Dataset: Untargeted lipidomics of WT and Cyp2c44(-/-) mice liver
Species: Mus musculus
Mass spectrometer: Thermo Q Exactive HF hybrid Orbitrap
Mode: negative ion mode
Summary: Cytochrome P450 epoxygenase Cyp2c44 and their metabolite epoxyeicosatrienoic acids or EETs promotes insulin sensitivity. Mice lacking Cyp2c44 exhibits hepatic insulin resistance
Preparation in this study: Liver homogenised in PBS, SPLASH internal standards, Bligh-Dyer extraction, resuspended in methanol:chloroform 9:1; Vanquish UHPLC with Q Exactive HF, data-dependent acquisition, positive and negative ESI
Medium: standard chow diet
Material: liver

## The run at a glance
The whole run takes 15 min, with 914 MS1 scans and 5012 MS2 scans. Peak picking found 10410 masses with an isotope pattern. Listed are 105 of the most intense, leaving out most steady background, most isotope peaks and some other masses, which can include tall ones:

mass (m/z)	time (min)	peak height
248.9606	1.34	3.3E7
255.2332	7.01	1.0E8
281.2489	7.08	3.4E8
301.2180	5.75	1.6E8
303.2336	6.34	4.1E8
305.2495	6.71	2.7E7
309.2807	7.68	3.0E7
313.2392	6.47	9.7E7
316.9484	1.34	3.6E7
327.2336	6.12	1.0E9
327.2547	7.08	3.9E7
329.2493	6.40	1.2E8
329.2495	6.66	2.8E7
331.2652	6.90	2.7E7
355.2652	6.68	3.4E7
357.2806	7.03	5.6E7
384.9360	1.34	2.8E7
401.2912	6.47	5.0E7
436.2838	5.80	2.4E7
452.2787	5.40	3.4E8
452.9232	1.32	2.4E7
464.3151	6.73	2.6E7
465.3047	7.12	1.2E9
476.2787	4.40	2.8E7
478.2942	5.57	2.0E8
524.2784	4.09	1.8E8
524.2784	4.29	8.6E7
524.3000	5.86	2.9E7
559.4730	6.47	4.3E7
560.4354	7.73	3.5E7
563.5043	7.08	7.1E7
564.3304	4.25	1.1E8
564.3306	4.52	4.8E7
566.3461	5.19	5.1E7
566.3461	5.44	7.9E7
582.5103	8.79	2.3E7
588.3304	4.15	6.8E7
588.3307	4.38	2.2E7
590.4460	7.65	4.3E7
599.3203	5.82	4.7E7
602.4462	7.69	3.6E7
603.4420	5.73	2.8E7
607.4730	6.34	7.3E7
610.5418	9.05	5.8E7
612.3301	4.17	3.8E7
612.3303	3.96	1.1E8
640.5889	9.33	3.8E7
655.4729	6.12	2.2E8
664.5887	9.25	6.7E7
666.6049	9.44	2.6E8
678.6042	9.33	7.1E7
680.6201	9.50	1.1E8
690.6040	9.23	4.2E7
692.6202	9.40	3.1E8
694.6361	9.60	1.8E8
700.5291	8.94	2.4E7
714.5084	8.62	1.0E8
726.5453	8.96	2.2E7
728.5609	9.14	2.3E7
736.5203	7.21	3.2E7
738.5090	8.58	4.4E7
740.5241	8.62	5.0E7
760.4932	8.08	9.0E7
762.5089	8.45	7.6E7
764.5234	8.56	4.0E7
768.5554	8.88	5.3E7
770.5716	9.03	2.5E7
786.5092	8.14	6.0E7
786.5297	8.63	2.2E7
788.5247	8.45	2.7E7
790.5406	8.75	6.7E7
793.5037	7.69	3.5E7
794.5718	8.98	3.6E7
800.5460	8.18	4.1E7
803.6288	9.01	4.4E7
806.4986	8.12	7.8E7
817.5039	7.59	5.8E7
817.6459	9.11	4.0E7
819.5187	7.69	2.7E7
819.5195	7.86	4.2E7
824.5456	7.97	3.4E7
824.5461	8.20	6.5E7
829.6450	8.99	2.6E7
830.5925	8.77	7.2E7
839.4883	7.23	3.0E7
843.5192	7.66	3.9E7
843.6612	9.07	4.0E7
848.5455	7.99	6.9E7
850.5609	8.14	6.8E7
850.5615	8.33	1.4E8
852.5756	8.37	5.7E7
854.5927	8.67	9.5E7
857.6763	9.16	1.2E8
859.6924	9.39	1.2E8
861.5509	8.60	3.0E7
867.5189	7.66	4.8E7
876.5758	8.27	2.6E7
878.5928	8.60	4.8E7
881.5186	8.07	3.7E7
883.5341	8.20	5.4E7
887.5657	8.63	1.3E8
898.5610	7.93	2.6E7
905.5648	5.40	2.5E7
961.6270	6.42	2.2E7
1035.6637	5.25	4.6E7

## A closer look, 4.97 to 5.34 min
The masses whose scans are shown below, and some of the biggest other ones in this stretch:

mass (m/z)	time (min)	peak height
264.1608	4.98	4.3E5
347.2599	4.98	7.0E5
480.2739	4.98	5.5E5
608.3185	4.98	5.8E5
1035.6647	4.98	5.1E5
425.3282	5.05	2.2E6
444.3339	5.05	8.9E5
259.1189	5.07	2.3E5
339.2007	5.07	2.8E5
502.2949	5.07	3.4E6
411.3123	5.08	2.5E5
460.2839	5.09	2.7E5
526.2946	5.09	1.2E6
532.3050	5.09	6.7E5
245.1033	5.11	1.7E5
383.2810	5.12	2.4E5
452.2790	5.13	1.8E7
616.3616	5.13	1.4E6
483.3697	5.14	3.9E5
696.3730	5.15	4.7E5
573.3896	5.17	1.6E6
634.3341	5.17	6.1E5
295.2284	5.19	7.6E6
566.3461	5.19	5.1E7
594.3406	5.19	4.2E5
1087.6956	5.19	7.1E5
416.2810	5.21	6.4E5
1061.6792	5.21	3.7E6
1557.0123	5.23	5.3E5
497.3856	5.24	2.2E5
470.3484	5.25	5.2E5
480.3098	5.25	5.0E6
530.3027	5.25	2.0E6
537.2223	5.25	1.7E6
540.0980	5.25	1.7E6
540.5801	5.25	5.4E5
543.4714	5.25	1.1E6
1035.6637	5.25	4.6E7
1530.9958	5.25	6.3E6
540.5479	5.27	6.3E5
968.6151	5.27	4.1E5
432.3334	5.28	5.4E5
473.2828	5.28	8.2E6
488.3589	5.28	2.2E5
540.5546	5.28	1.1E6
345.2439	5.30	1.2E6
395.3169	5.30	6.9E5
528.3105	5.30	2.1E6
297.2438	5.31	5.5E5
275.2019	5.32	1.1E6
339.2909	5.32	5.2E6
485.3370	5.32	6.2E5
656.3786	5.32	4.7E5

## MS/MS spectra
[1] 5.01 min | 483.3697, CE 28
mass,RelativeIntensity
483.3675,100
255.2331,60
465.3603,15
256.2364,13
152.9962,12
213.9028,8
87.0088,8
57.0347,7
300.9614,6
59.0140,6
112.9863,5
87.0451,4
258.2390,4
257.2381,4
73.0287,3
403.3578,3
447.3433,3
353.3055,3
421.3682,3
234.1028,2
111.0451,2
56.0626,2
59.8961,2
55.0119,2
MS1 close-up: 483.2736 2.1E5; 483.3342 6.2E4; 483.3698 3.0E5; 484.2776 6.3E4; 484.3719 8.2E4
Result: Composition C28H51O6-; not identified further. Confidence 0.98.

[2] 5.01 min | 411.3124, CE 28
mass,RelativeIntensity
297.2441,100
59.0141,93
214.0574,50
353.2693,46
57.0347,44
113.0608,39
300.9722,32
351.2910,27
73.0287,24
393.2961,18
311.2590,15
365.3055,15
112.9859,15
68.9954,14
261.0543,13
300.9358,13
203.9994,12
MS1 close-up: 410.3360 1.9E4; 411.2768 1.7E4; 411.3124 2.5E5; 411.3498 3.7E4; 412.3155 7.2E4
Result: Composition C24H43O5-; not identified further. Confidence 0.99.

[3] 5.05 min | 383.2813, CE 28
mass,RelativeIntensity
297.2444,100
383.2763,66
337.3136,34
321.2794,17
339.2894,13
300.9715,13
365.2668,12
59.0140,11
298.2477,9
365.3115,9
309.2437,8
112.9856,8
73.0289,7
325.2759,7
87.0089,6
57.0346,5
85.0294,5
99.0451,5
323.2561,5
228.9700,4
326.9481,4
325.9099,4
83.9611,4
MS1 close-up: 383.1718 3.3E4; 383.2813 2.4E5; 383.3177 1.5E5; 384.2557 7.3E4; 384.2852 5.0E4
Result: Low-mass fragments fit 87.0089 C3H3O3-, 85.0294 C4H5O2-, 59.0140 C2H3O2-, 57.0346 C3H5O-. The spectrum may be mixed.

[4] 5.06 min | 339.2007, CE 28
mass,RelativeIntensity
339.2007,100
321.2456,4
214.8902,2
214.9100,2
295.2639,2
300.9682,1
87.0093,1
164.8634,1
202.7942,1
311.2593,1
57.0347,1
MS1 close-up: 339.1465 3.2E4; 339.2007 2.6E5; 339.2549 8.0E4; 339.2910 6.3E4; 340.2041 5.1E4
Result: Low-mass fragments fit 87.0093 C3H3O3-, 57.0347 C3H5O-.

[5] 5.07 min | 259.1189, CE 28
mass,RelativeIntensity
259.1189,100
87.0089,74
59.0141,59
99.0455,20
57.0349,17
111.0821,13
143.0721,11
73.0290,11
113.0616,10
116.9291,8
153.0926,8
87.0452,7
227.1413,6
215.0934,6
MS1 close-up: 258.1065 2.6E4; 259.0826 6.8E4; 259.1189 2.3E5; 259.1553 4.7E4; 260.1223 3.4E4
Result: Composition C12H19O6-; not identified further. Confidence 1.00.

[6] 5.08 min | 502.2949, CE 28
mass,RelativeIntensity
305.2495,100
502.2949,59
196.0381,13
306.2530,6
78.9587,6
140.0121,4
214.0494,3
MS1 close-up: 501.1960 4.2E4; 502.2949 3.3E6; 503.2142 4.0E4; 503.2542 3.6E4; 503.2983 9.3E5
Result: lysophosphatidylethanolamine; LPE 20:3; C25H46NO7P; [M-H]-. The chain is known only by its carbons and double bonds.

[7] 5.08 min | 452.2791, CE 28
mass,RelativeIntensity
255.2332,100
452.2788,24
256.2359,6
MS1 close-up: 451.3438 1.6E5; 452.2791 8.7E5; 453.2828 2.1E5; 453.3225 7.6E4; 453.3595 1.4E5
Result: lysophosphatidylethanolamine; LPE 16:0; C21H44NO7P; [M-H]-.

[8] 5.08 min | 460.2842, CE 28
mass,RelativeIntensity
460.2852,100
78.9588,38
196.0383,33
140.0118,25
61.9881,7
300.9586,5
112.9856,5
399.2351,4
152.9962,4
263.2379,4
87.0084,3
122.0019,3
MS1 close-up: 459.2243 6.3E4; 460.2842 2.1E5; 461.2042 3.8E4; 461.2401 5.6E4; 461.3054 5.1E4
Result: Assigned ions: 196.0383 C5H11NO5P-, 140.0118 C2H7NO4P-, 78.9588 O3P-. Composition C23H43NO6P-; not identified further. Confidence 1.00.

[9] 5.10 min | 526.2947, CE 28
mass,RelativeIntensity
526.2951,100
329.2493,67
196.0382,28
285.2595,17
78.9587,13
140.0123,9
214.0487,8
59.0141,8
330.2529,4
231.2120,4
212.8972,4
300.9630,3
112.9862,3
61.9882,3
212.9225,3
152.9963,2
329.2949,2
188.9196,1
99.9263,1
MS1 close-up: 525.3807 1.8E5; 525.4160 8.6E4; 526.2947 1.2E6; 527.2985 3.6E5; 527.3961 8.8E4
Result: Lipid: LPE 22:5 (C27H46NO7P, [M-H]-).

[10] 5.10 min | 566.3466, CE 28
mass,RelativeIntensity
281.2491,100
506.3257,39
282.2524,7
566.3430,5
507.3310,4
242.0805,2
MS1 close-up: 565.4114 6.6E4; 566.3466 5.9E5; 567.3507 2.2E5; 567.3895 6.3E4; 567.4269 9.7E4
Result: [M+HCOO]- of LPC 18:1, C26H52NO7P (rule-based lipid annotation).

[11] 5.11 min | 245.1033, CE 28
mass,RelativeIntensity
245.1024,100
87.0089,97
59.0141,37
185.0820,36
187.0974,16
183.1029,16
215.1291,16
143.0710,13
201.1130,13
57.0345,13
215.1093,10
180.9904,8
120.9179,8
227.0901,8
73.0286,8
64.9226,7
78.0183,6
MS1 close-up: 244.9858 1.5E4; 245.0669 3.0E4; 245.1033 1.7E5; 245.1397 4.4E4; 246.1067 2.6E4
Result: Composition C11H17O6-; not identified further. Confidence 1.00.

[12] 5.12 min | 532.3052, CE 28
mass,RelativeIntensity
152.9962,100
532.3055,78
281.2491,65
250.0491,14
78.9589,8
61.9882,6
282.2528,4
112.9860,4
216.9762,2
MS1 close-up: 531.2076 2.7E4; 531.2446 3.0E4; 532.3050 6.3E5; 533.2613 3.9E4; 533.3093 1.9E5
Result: Fragments: 281.2491 C18H33O2-, 250.0491 C8H13NO6P-, 152.9962 C3H6O5P-, 78.9589 O3P-. Best ion formula, uncertain: C26H47NO8P-. Confidence 0.68.

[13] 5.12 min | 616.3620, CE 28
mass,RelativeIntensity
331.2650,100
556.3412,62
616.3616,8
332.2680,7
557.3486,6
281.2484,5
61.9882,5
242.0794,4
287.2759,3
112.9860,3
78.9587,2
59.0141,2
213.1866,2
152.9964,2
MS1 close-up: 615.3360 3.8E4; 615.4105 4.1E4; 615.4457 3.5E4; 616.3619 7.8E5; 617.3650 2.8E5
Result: Fragments are those of a lysophosphatidylcholine. Mass fits LPC 22:4, C30H54NO7P, as [M+HCOO]-. Double-bond position and branching are not determined.

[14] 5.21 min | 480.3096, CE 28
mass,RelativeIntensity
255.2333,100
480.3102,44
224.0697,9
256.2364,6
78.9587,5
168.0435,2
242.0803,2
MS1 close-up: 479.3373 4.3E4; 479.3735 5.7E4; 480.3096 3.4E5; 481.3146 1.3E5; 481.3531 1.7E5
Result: Composition C23H47NO7P-; not identified further. Confidence 1.00.

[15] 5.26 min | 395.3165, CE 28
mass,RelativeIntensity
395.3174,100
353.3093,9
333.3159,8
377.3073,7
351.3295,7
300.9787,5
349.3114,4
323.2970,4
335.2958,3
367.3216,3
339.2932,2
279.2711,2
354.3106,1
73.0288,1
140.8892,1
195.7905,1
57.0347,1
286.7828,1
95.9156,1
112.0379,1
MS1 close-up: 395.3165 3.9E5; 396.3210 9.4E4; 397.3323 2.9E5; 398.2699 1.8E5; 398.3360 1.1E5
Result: Losses from the precursor: CO to 367.3216, CH2O2 to 349.3114, C2H4O2 to 335.2958. Composition C24H43O4-; not identified further. This ion alone may not settle the call. Confidence 0.92.

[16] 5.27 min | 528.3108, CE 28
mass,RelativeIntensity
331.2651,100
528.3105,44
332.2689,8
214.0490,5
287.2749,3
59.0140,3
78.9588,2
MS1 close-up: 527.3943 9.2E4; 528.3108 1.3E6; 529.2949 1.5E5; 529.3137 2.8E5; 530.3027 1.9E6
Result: Lipid: LPE 22:4 (C27H48NO7P, [M-H]-).

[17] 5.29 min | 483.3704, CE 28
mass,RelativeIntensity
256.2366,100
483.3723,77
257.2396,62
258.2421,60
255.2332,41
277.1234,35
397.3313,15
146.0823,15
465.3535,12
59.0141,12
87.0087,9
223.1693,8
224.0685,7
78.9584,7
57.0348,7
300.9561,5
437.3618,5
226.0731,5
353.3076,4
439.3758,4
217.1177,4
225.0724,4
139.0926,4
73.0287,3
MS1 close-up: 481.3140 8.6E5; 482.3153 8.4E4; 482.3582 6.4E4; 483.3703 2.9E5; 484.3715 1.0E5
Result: Composition C28H51O6-; not identified further. A better scan would help confirm this. Much of the strong signal is not assigned to this ion.

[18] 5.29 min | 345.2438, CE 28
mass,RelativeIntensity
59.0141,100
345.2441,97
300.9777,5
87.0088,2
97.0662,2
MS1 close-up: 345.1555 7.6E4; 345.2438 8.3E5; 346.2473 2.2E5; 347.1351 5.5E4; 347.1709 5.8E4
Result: Best ion formula, uncertain: C22H33O3-. Confidence 0.56.

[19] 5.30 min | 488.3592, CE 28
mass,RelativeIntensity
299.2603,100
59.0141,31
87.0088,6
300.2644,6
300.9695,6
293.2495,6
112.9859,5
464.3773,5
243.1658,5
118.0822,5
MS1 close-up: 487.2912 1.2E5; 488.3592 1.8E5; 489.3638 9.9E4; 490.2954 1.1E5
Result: Assigned product ions: 299.2603 C18H35O3-, 293.2495 C19H33O2-, 87.0088 C3H3O3-, 59.0141 C2H3O2-. Best ion formula, uncertain: C26H50NO7-. Confidence 0.81. Class: Fatty Acyls.

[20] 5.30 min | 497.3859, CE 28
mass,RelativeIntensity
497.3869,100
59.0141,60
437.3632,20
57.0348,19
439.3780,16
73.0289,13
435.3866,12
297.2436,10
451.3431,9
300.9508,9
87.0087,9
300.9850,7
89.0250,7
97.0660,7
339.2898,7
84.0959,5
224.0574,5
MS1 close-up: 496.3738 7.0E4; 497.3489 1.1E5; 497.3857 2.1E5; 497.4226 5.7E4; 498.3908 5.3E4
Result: Best ion formula, uncertain: C29H53O6-. Confidence 0.81.

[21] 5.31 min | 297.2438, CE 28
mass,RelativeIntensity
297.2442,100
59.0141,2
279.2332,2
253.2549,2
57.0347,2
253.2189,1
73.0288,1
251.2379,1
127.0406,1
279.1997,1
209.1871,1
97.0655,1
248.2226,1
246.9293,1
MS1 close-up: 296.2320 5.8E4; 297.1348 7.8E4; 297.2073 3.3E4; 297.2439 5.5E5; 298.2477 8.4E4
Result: Composition C18H33O3-; not identified further. Confidence 0.99.

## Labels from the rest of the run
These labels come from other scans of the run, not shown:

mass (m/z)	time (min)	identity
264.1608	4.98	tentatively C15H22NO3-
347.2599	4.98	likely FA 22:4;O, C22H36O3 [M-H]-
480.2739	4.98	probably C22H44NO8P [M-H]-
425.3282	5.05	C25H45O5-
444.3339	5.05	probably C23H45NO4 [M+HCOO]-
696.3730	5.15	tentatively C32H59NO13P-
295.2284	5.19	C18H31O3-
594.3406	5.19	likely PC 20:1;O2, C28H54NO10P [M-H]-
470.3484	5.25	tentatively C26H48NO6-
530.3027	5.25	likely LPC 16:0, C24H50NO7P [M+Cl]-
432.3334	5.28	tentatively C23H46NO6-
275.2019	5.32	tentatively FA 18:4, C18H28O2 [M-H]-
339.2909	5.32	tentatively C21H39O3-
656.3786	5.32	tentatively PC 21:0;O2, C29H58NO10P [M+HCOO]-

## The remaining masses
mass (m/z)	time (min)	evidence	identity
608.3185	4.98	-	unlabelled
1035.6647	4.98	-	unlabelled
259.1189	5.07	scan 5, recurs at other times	C12H19O6- (perhaps background, or a peak's tail)
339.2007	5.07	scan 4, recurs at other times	unlabelled (perhaps background, or a peak's tail)
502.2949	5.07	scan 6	LPE 20:3, C25H46NO7P [M-H]-
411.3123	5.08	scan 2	C24H43O5-
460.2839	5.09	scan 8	C23H43NO6P-
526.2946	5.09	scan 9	LPE 22:5, C27H46NO7P [M-H]-
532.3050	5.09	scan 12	tentatively C26H47NO8P-
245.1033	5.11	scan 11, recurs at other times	C11H17O6- (perhaps background, or a peak's tail)
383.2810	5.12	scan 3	unlabelled
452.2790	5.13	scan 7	LPE 16:0, C21H44NO7P [M-H]-
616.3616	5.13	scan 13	LPC 22:4, C30H54NO7P [M+HCOO]-
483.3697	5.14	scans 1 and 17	C28H51O6-
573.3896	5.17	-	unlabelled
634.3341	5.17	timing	probably [M+HCOO+HCOONa]- of the molecule that gives 566.3461 (LPC 18:1)
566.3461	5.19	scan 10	LPC 18:1, C26H52NO7P [M+HCOO]-
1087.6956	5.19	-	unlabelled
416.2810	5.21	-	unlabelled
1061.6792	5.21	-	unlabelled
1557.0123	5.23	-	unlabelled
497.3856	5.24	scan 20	tentatively C29H53O6-
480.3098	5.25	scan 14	C23H47NO7P-
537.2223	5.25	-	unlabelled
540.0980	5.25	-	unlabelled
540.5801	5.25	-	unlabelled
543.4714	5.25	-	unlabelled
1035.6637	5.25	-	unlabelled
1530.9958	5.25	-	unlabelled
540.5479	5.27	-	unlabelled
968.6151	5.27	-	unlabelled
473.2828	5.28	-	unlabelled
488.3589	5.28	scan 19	tentatively C26H50NO7-
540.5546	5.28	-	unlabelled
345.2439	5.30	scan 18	tentatively C22H33O3-
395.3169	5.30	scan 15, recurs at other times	probably C24H43O4- (perhaps background, or a peak's tail)
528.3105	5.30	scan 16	LPE 22:4, C27H48NO7P [M-H]-
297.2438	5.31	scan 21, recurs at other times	C18H33O3- (perhaps background, or a peak's tail)
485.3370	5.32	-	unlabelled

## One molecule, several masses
- At 5.19 min, 2 masses probably come from one molecule, LPC 18:1 (C26H52NO7P): 566.3461 [M+HCOO]- and 634.3341 [M+HCOO+HCOONa]-.